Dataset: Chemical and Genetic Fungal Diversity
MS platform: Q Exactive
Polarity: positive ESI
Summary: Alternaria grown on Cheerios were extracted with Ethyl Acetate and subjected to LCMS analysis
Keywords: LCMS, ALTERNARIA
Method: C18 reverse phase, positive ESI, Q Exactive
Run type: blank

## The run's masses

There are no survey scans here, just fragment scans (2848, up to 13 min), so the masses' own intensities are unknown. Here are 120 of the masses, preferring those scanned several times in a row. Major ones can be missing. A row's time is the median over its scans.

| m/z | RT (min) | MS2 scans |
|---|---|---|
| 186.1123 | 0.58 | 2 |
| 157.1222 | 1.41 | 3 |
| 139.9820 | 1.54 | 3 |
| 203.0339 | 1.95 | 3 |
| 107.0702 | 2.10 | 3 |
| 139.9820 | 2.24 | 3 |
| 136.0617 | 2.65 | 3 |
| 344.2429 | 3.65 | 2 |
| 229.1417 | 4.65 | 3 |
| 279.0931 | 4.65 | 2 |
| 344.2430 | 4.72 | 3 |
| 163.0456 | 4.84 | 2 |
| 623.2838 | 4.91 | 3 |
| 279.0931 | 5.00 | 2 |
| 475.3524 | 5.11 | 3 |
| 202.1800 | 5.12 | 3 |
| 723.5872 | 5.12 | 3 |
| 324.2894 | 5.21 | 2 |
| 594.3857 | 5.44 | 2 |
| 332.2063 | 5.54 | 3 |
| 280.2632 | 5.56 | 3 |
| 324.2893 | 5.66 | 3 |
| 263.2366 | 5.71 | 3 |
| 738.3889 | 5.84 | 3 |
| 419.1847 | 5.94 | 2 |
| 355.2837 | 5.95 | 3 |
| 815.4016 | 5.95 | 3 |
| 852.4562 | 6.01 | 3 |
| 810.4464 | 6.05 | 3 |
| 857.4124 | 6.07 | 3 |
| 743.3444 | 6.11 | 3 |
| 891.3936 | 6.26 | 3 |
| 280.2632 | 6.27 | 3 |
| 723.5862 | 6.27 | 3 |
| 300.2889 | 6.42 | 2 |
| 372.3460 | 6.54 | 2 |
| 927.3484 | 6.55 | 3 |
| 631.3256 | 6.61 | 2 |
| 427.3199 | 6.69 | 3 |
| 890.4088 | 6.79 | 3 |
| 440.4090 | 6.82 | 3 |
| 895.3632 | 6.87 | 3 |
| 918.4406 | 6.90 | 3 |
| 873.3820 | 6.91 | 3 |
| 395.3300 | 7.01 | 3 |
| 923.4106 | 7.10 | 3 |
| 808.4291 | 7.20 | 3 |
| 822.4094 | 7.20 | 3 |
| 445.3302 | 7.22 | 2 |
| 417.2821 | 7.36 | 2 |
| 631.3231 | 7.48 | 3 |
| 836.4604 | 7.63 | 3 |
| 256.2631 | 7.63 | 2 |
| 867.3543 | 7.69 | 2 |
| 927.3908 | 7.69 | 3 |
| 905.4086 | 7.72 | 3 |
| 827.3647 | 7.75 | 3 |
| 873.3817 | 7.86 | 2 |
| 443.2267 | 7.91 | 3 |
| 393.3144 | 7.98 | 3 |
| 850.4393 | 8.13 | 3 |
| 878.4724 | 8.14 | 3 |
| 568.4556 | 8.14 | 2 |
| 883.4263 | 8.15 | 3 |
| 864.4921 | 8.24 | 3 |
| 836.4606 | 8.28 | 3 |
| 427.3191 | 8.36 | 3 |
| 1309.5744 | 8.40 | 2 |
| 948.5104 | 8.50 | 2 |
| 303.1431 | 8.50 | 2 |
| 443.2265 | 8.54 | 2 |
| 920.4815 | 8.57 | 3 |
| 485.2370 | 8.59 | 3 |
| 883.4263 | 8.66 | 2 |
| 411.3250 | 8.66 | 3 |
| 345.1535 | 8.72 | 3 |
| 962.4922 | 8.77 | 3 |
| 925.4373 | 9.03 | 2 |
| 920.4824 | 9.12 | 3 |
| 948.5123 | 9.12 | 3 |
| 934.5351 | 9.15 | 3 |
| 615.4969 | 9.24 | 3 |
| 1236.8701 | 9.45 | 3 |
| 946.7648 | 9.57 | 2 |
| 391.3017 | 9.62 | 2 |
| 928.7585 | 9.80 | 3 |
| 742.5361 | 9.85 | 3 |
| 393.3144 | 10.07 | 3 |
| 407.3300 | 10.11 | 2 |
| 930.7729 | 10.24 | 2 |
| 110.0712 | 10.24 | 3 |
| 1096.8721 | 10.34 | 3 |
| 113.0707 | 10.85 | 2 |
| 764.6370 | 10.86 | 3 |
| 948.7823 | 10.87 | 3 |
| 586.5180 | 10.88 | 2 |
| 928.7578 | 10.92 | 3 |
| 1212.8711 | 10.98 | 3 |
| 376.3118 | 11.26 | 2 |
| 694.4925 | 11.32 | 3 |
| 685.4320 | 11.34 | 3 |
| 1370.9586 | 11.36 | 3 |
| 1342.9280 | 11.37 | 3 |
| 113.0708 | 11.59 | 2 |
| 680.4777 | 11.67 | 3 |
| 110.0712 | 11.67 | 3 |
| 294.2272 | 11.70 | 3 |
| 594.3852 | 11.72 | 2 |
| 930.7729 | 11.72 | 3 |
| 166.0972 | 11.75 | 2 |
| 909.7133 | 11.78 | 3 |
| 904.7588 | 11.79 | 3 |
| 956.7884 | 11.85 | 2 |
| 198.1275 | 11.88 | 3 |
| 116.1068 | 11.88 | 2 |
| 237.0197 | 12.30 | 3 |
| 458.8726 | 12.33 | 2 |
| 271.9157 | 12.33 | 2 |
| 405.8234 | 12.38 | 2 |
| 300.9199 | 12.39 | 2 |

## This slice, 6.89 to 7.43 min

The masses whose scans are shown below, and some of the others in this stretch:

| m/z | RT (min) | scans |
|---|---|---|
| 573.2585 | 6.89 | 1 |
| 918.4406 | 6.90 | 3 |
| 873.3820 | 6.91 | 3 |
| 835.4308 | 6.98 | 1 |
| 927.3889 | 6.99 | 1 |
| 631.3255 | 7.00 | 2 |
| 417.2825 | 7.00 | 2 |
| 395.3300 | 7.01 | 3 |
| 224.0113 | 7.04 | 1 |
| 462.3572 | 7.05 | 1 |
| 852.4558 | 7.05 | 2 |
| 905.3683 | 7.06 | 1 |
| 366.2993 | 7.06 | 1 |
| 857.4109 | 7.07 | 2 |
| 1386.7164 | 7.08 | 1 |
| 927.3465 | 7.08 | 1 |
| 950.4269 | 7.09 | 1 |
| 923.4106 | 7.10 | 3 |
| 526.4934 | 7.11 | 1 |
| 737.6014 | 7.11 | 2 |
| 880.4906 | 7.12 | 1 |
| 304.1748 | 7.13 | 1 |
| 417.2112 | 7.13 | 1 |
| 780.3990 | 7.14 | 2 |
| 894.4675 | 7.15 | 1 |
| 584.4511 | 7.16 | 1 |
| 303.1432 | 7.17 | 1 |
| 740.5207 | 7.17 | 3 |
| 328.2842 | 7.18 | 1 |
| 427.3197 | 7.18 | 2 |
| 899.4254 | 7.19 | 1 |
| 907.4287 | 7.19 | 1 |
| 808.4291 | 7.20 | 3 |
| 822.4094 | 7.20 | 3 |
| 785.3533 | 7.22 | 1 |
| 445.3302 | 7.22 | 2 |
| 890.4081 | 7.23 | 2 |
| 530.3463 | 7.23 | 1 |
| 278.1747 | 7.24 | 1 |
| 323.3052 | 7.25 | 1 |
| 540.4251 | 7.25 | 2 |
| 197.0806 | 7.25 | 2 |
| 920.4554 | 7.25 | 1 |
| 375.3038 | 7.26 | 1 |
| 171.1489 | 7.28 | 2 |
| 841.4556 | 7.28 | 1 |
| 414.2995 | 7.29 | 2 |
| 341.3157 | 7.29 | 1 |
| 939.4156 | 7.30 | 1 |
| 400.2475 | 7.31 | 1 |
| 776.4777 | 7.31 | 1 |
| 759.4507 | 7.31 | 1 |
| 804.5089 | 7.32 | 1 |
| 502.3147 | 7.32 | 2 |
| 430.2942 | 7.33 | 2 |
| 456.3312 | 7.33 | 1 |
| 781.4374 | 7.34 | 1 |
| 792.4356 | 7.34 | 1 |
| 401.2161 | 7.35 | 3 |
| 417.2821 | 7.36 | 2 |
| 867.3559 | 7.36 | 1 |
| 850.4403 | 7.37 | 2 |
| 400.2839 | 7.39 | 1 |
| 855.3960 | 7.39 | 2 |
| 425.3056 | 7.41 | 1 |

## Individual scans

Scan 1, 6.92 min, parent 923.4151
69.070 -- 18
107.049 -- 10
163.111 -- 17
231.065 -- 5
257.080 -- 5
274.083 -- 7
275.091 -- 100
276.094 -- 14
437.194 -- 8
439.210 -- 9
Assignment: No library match. Formula: undetermined. By mass alone: 163.111 C11H15O+, 107.049 C7H7O+, 69.070 C5H9+.

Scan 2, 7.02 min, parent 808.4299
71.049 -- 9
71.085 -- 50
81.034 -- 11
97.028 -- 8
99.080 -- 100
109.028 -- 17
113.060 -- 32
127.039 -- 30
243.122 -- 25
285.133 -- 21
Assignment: Tentative composition C38H66NO17+. Estimated probability 0.63.
Annotated peaks: 71.049 C4H7O+ | 71.085 C5H11+ | 81.034 C5H5O+ | 97.028 C5H5O2+ | 99.080 C6H11O+ | 109.028 C6H5O2+ | 113.060 C6H9O2+ | 127.039 C6H7O3+ | 243.122 C12H19O5+ | 285.133 C14H21O6+

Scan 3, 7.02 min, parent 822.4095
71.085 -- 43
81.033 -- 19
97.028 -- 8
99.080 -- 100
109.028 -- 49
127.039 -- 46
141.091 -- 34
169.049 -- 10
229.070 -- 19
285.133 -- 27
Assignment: Ion C38H64NO18+, likely [M+NH4]+ of C38H60O18; structure open. Estimated probability 0.77.
Annotated peaks: 71.085 C5H11+ | 81.033 C5H5O+ | 97.028 C5H5O2+ | 99.080 C6H11O+ | 109.028 C6H5O2+ | 127.039 C6H7O3+ | 141.091 C8H13O2+ | 169.049 C8H9O4+ | 229.070 C10H13O6+ | 285.133 C14H21O6+

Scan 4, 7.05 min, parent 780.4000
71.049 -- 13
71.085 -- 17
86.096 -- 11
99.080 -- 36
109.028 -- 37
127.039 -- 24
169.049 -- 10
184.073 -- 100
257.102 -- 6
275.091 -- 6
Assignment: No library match. Formula: undetermined. By mass alone: 127.039 C6H7O3+, 109.028 C6H5O2+, 99.080 C6H11O+, 86.096 C5H12N+, 71.085 C5H11+, 71.049 C4H7O+.

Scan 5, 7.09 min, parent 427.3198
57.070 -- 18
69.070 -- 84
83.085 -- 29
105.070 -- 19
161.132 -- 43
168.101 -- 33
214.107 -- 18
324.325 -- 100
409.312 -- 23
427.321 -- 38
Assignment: Ion formula C28H43O3+; adduct and structure open. A better scan would help confirm this. Estimated probability 0.97.
Annotated peaks: 57.070 C4H9+ | 69.070 C5H9+ | 83.085 C6H11+ | 105.070 C8H9+ | 161.132 C12H17+ | 427.321 precursor

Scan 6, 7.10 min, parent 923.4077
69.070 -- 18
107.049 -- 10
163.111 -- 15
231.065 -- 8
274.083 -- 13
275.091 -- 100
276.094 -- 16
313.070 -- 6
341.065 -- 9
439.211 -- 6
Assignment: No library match. Formula: undetermined. By mass alone: 163.111 C11H15O+, 107.049 C7H7O+, 69.070 C5H9+.

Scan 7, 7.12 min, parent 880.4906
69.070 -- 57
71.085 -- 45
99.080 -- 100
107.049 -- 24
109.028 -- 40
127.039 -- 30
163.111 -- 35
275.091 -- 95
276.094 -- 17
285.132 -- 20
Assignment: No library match. Formula: undetermined. By mass alone: 163.111 C11H15O+, 127.039 C6H7O3+, 109.028 C6H5O2+, 107.049 C7H7O+, 99.080 C6H11O+, 71.085 C5H11+, 69.070 C5H9+.

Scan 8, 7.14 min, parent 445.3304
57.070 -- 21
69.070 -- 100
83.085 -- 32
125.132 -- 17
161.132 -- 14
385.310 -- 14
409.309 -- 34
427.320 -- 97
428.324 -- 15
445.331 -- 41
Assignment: Ion formula C28H45O4+; adduct and structure open. Estimated probability 1.00.
Annotated peaks: 57.070 C4H9+ | 69.070 C5H9+ | 83.085 C6H11+ | 125.132 C9H17+ | 161.132 C12H17+ | 385.310 C26H41O2+ loss of C2H4O2 | 409.309 C28H41O2+ loss of 2 H2O | 427.320 C28H43O3+ loss of H2O | 445.331 precursor

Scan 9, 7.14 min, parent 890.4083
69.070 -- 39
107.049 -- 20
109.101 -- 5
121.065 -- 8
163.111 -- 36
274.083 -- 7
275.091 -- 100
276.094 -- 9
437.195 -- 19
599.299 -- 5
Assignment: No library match. Formula: undetermined. By mass alone: 163.111 C11H15O+, 121.065 C8H9O+, 107.049 C7H7O+, 69.070 C5H9+.

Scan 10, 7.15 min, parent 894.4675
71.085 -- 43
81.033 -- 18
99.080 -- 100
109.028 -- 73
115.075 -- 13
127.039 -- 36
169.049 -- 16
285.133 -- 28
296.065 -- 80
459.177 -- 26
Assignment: Tentative composition C42H72NO19+. Estimated probability 0.55.
Annotated peaks: 71.085 C5H11+ | 81.033 C5H5O+ | 99.080 C6H11O+ | 109.028 C6H5O2+ | 115.075 C6H11O2+ | 127.039 C6H7O3+ | 169.049 C8H9O4+ | 285.133 C14H21O6+

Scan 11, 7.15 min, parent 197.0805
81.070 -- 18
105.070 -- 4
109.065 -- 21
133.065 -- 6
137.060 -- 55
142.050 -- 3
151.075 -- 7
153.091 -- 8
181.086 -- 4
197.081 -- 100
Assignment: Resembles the [M+H]+ spectrum of Terrein (CCCC1CC(=O)C(=O)C1=O, m/z 155.0703); the precursor differs by +C2H2O. That gives C10H12O4 ([M+H]+). The formula is firmer than the structure.
Annotated peaks: 81.070 C6H9+ | 109.065 C7H9O+ loss of C3H4O3 | 133.065 C9H9O+ loss of CH2O2 + H2O | 137.060 C8H9O2+ loss of C2H4O2 | 151.075 C9H11O2+ loss of CH2O2 | 197.081 precursor

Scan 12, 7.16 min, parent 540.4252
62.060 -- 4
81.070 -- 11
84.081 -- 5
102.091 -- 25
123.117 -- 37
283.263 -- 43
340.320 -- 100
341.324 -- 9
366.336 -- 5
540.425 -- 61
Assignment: Ion formula C31H58NO6+; adduct and structure open. Estimated probability 0.99.
Annotated peaks: 81.070 C6H9+ | 84.081 C5H10N+ | 102.091 C5H12NO+ | 123.117 C9H15+ | 283.263 C18H35O2+ | 340.320 C21H42NO2+ | 366.336 C23H44NO2+ | 540.425 precursor

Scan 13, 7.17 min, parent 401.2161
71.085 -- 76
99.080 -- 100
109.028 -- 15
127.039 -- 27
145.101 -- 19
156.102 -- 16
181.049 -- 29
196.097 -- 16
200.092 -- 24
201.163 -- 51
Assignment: Ion C20H33O8+, likely [M+H]+ of C20H32O8; structure open. Estimated probability 0.71.
Annotated peaks: 71.085 C5H11+ | 99.080 C6H11O+ | 109.028 C6H5O2+ | 127.039 C6H7O3+ | 145.101 C11H13+ | 181.049 C9H9O4+ | 201.163 C15H21+

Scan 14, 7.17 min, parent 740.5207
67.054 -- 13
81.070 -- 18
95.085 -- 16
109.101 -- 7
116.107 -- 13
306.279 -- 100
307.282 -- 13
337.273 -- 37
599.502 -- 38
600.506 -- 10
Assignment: Fragments are those of a phosphatidylethanolamine. Mass fits PE 36:4, C41H74NO8P, as [M+H]+. Sum composition; the individual chains are not resolved.
Annotated peaks: 67.054 C5H7+ | 81.070 C6H9+ | 95.085 C7H11+ | 109.101 C8H13+ | 116.107 C6H14NO+ | 306.279 C20H36NO+ | 337.273 C21H37O3+ | 599.502 C39H67O4+

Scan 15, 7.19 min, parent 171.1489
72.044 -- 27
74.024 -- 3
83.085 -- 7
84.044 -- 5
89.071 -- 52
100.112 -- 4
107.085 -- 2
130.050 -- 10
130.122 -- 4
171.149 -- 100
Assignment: Ion C9H19N2O+, likely [M+H]+ of C9H18N2O; structure open. Estimated probability 0.92.
Annotated peaks: 72.044 C3H6NO+ loss of C6H13N | 83.085 C6H11+ loss of C3H8N2O | 84.044 C4H6NO+ loss of C5H13N | 89.071 C3H9N2O+ loss of C6H10 | 100.112 C6H14N+ loss of C3H5NO | 107.085 C8H11+ | 130.122 C7H16NO+ loss of C2H3N | 171.149 precursor
Candidates for C9H18N2O [M+H]+, with the chance of each: 3-Cyclohexyl-1,1-dimethylurea, CN(C)C(=O)NC1CCCCC1 14% | none of these 86%

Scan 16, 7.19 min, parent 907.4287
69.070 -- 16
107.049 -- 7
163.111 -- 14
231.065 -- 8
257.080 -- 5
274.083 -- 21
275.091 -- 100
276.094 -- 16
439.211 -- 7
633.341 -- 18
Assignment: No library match. Formula: undetermined. By mass alone: 163.111 C11H15O+, 107.049 C7H7O+, 69.070 C5H9+.

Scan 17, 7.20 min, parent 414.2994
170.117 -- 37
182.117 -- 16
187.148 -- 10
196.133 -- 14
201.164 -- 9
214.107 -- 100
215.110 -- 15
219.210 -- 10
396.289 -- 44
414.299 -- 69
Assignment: Ion C26H40NO3+, likely [M+H]+ of C26H39NO3; structure open. Estimated probability 0.99.
Annotated peaks: 170.117 C9H16NO2+ | 182.117 C10H16NO2+ | 187.148 C14H19+ | 196.133 C11H18NO2+ | 201.164 C15H21+ | 219.210 C16H27+ | 396.289 C26H38NO2+ loss of H2O | 414.299 precursor
Candidates for C26H39NO3 [M+H]+, with the chance of each: CC=C(C)C1C=CC2CC(C)CC(C)C2C1C(O)=C1C(=O)C(C(C)CC)N(C)C1=O 28% | Trichobotrysin E, CC=C(C)C1C(C)=CC2CCCC(C)C2C1C(O)=C1C(=O)C(C(C)CC)N(C)C1=O 17% | none of these 55%

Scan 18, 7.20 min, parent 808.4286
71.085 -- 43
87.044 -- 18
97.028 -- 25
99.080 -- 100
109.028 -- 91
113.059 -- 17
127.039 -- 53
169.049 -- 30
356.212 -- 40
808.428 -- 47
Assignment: Ion C38H66NO17+, likely [M+NH4]+ of C38H62O17; structure open. Estimated probability 0.72.
Annotated peaks: 71.085 C5H11+ | 87.044 C4H7O2+ | 97.028 C5H5O2+ | 99.080 C6H11O+ | 109.028 C6H5O2+ | 113.059 C6H9O2+ | 127.039 C6H7O3+ | 169.049 C8H9O4+ | 356.212 C26H28O+• | 808.428 precursor

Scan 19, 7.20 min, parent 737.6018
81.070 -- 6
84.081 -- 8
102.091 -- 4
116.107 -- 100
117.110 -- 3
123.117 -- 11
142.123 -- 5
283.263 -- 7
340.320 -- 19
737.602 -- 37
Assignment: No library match. Ranked ion formulas (unconfirmed): C43H81N2O7+, score 0.81. Under C43H81N2O7+: assigned ions: 340.320 C21H42NO2+, 283.263 C18H35O2+, 142.123 C8H16NO+, 123.117 C9H15+, 116.107 C6H14NO+, 84.081 C5H10N+, 81.070 C6H9+.

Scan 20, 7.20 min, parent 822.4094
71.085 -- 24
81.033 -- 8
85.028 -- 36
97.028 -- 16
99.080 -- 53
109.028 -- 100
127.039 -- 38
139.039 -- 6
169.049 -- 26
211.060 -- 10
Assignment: Ion C38H64NO18+, likely [M+NH4]+ of C38H60O18; structure open. Estimated probability 0.86.
Annotated peaks: 71.085 C5H11+ | 81.033 C5H5O+ | 85.028 C4H5O2+ | 97.028 C5H5O2+ | 99.080 C6H11O+ | 109.028 C6H5O2+ | 127.039 C6H7O3+ | 139.039 C7H7O3+ | 169.049 C8H9O4+ | 211.060 C10H11O5+

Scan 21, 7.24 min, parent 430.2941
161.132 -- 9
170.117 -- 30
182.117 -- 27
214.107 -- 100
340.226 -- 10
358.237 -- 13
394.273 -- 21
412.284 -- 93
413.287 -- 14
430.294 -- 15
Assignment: [M+H]+ of C26H39NO4; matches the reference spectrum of CCC(C)c1c(O)c(C(=O)C2C3C(C)CC(C)CC3C=CC2C2(C)OC2C)c(O)n1C.
Annotated peaks: 161.132 C12H17+ | 170.117 C9H16NO2+ (*c1c(O)c(C(C)CC)n(C)c1O) | 182.117 C10H16NO2+ | 214.107 C10H16NO4+ | 340.226 C22H30NO2+ loss of C4H10O2 | 358.237 C22H32NO3+ (*C1C=CC2CC(C)CC(C)C2C1C(=O)c1c(O)c(C(C)CC)n(C)c1O) | 394.273 C26H36NO2+ loss of 2 H2O | 412.284 C26H38NO3+ loss of H2O | 430.294 precursor

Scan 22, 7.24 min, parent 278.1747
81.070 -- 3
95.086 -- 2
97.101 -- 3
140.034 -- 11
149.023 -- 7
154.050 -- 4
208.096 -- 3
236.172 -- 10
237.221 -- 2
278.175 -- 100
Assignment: Ion C16H24NO3+, likely [M+H]+ of C16H23NO3; structure open. Estimated probability 0.95.
Annotated peaks: 81.070 C6H9+ | 95.086 C7H11+ | 97.101 C7H13+ | 140.034 C6H6NO3+ | 149.023 C8H5O3+ | 154.050 C7H8NO3+ | 208.096 C11H14NO3+ loss of C5H10 | 278.175 precursor

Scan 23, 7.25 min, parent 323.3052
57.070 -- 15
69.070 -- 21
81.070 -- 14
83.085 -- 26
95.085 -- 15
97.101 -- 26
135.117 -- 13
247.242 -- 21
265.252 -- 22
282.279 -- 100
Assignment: Tentative composition C20H39N2O+. This ion alone may not settle the call. Estimated probability 0.82.
Annotated peaks: 57.070 C4H9+ | 69.070 C5H9+ | 81.070 C6H9+ | 83.085 C6H11+ | 95.085 C7H11+ | 97.101 C7H13+ | 135.117 C10H15+ | 247.242 C18H31+ loss of C2H8N2O | 265.252 C18H33O+ loss of C2H6N2 | 282.279 C18H36NO+ loss of C2H3N

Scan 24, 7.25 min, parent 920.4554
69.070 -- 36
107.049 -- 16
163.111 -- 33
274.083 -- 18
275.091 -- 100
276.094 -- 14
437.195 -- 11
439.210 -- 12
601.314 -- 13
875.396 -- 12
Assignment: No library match. Formula: undetermined. Mass differences fit C2H7N to 875.396. By mass alone: 163.111 C11H15O+, 107.049 C7H7O+, 69.070 C5H9+.

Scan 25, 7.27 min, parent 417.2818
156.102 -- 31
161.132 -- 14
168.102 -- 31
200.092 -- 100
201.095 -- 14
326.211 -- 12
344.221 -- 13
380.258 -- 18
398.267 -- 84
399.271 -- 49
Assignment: Ion C25H38NO4+, likely [M+H]+ of C25H37NO4; structure open. What was isolated is the M+1 isotope of that ion. Estimated probability 0.86.

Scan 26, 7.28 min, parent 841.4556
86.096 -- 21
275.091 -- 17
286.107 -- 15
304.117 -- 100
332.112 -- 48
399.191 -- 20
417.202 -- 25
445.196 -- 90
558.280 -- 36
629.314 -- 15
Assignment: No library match. Formula: undetermined. By mass alone: 86.096 C5H12N+. Commonly read as 86.096 (leucine or isoleucine immonium), though other structures fit.

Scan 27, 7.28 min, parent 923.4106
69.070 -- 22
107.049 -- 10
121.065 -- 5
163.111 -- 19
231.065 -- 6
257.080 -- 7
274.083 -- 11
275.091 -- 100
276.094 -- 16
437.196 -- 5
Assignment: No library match. Formula: undetermined. By mass alone: 163.111 C11H15O+, 121.065 C8H9O+, 107.049 C7H7O+, 69.070 C5H9+.

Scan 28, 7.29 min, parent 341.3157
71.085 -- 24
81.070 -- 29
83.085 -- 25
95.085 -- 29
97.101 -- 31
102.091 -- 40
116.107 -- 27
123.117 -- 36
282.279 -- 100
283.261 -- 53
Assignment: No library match. Formula: undetermined. By mass alone: 123.117 C9H15+, 116.107 C6H14NO+, 102.091 C5H12NO+, 97.101 C7H13+, 95.085 C7H11+, 83.085 C6H11+, 81.070 C6H9+, 71.085 C5H11+.

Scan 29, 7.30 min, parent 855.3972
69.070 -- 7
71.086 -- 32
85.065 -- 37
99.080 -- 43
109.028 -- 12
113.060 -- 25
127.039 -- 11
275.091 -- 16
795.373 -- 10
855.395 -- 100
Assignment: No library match. Formula: undetermined. By mass alone: 127.039 C6H7O3+, 113.060 C6H9O2+, 109.028 C6H5O2+, 99.080 C6H11O+, 85.065 C5H9O+, 71.086 C5H11+, 69.070 C5H9+.

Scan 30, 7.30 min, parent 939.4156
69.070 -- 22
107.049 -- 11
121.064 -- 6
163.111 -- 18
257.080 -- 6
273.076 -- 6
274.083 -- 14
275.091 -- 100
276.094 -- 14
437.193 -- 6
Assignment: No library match. Formula: undetermined. By mass alone: 163.111 C11H15O+, 121.064 C8H9O+, 107.049 C7H7O+, 69.070 C5H9+.

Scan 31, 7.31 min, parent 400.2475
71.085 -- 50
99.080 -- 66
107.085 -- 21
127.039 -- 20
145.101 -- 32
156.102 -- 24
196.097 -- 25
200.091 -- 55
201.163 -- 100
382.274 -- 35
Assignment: Ion C24H34NO4+, likely [M+H]+ of C24H33NO4; structure open. Estimated probability 0.86.
Annotated peaks: 71.085 C5H11+ | 99.080 C6H11O+ | 107.085 C8H11+ | 127.039 C6H7O3+ | 145.101 C11H13+ | 156.102 C8H14NO2+ | 196.097 C10H14NO3+ | 200.091 C9H14NO4+ | 201.163 C15H21+
Candidates for C24H33NO4 [M+H]+, with the chance of each: CC=CC=CC1C=CC2CC(C)CCC2C1(C)C(=O)C1C(=O)NC(C(C)O)C1=O 29% | CC=CC=CC1C=CC2CC(C)CCC2C1(C)C(O)=C1C(=O)C(CO)N(C)C1=O 20% | none of these 51%

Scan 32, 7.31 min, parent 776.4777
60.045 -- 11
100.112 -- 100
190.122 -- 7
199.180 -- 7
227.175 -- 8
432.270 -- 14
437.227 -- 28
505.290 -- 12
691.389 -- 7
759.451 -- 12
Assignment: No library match. Formula: undetermined. Mass differences fit NH3 to 759.451. By mass alone: 100.112 C6H14N+, 60.045 C2H6NO+.

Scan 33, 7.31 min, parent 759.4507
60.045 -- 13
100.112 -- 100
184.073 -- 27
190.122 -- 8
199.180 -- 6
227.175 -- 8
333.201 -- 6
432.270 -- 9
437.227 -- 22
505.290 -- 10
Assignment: Tentative composition C40H63N4O10+. Estimated probability 0.51.
Annotated peaks: 60.045 C2H6NO+ | 100.112 C6H14N+ | 190.122 C12H16NO+ | 199.180 C11H23N2O+ | 227.175 C12H23N2O2+ | 333.201 C15H29N2O6+ | 432.270 C20H38N3O7+ | 437.227 C22H33N2O7+ | 505.290 C27H41N2O7+

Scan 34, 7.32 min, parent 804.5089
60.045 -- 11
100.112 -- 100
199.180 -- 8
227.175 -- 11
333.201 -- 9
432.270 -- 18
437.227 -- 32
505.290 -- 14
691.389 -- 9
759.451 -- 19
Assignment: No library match. Formula: undetermined. Mass differences fit C2H7N to 759.451. By mass alone: 100.112 C6H14N+, 60.045 C2H6NO+.

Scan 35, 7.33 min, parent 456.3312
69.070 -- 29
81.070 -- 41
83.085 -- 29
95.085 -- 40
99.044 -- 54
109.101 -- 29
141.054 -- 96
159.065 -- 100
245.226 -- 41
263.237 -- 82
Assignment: Tentative composition C25H46NO6+.
Annotated peaks: 69.070 C5H9+ | 81.070 C6H9+ | 83.085 C6H11+ | 95.085 C7H11+ | 99.044 C5H7O2+ | 109.101 C8H13+ | 141.054 C7H9O3+ | 159.065 C7H11O4+ | 245.226 C18H29+ | 263.237 C18H31O+

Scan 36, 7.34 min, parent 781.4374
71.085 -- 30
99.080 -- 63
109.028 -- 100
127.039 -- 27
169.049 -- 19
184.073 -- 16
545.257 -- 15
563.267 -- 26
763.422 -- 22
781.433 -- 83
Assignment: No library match. Formula: undetermined. By mass alone: 169.049 C8H9O4+, 127.039 C6H7O3+, 109.028 C6H5O2+, 99.080 C6H11O+, 71.085 C5H11+.

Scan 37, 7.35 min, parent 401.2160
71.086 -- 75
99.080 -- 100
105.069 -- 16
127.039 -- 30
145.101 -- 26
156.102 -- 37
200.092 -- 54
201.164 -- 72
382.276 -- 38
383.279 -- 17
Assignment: Tentative composition C20H33O8+. Estimated probability 0.78.
Annotated peaks: 71.086 C5H11+ | 99.080 C6H11O+ | 105.069 C8H9+ | 127.039 C6H7O3+ | 145.101 C11H13+ | 201.164 C15H21+

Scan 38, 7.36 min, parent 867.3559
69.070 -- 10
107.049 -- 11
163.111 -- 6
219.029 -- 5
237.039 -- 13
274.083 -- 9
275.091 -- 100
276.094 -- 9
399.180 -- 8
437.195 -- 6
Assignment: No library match. Formula: undetermined. By mass alone: 163.111 C11H15O+, 107.049 C7H7O+, 69.070 C5H9+.

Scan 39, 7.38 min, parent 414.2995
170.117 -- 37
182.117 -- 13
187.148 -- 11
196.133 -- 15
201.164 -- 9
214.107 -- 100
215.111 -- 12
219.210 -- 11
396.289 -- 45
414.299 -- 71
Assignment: Ion C26H40NO3+, likely [M+H]+ of C26H39NO3; structure open. Estimated probability 0.99.
Annotated peaks: 170.117 C9H16NO2+ | 182.117 C10H16NO2+ | 187.148 C14H19+ | 196.133 C11H18NO2+ | 201.164 C15H21+ | 219.210 C16H27+ | 396.289 C26H38NO2+ loss of H2O | 414.299 precursor
Candidates for C26H39NO3 [M+H]+, with the chance of each: CC=C(C)C1C=CC2CC(C)CC(C)C2C1C(O)=C1C(=O)C(C(C)CC)N(C)C1=O 28% | Trichobotrysin E, CC=C(C)C1C(C)=CC2CCCC(C)C2C1C(O)=C1C(=O)C(C(C)CC)N(C)C1=O 17% | none of these 55%

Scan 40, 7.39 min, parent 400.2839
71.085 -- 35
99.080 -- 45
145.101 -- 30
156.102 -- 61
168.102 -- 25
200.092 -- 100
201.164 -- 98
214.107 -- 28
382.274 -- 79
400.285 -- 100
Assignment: Ion C25H38NO3+, likely [M+H]+ of C25H37NO3; structure open. Estimated probability 0.89.
Annotated peaks: 71.085 C5H11+ | 99.080 C6H11O+ | 145.101 C11H13+ | 156.102 C8H14NO2+ | 168.102 C9H14NO2+ | 201.164 C15H21+ | 382.274 C25H36NO2+ loss of H2O | 400.285 precursor

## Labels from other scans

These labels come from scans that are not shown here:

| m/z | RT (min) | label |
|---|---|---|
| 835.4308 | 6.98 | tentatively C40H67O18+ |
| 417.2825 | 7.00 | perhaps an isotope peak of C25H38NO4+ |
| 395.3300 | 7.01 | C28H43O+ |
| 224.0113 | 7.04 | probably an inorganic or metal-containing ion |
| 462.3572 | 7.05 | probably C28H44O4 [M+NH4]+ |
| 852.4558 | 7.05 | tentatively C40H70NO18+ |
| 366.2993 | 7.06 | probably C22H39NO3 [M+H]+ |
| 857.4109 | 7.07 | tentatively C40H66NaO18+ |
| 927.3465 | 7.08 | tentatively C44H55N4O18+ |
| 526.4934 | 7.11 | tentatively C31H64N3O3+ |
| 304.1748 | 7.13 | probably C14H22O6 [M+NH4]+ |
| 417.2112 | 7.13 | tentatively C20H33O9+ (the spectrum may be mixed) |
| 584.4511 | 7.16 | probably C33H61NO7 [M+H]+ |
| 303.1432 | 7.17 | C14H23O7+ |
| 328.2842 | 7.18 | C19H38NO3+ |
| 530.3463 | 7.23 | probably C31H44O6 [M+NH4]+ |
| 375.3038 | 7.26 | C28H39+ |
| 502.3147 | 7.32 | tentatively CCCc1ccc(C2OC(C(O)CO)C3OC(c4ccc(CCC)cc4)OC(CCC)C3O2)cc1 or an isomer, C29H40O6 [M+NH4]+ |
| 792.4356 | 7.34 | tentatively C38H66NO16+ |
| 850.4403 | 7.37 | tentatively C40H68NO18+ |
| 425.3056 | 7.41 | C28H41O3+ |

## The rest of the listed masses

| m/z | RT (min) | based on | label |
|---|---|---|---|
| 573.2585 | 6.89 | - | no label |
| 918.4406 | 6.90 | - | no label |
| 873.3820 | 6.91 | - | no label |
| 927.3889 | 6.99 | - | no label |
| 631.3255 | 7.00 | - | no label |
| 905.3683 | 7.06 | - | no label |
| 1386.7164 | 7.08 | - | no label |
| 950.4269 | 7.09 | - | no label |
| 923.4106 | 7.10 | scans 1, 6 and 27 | no label |
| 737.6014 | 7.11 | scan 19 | no label |
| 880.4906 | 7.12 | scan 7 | no label |
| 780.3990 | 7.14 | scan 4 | no label |
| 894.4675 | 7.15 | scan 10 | tentatively C42H72NO19+ |
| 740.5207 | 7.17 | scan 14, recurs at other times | PE 36:4, C41H74NO8P [M+H]+ (perhaps background, or a peak's tail) |
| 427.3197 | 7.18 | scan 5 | probably C28H43O3+ |
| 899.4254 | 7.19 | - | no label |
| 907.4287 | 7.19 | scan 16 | no label |
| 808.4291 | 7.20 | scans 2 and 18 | probably C38H62O17 [M+NH4]+ |
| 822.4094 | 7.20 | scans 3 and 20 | probably C38H60O18 [M+NH4]+ |
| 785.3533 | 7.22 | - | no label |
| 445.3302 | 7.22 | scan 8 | C28H45O4+ |
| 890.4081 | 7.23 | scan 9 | no label |
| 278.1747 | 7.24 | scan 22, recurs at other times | probably C16H23NO3 [M+H]+ (perhaps background, or a peak's tail) |
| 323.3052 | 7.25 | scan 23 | tentatively C20H39N2O+ |
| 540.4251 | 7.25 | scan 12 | C31H58NO6+ |
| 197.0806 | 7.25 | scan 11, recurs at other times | probably C10H12O4 [M+H]+ (perhaps background, or a peak's tail) |
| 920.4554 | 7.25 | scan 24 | no label |
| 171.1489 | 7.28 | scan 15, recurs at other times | probably C9H18N2O [M+H]+ (perhaps background, or a peak's tail) |
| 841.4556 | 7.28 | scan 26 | no label |
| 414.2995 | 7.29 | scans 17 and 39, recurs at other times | probably C26H39NO3 [M+H]+ (perhaps background, or a peak's tail) |
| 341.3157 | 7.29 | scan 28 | no label |
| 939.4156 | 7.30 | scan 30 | no label |
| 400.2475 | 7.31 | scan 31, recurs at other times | probably C24H33NO4 [M+H]+ (perhaps background, or a peak's tail) |
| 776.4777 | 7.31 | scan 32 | no label |
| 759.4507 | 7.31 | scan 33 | tentatively C40H63N4O10+ |
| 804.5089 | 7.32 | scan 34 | no label |
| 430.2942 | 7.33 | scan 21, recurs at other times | putatively CCC(C)c1c(O)c(C(=O)C2C3C(C)CC(C)CC3C=CC2C2(C)OC2C)c(O)n1C, C26H39NO4 [M+H]+ (perhaps background, or a peak's tail) |
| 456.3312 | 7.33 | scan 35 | tentatively C25H46NO6+ |
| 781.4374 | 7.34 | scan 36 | no label |
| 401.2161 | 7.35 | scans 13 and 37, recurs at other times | probably C20H32O8 [M+H]+ (perhaps background, or a peak's tail) |
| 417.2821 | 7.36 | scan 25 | perhaps an isotope peak of C25H38NO4+ |
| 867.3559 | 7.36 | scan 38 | no label |
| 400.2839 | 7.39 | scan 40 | probably C25H37NO3 [M+H]+ |
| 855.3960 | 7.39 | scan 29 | no label |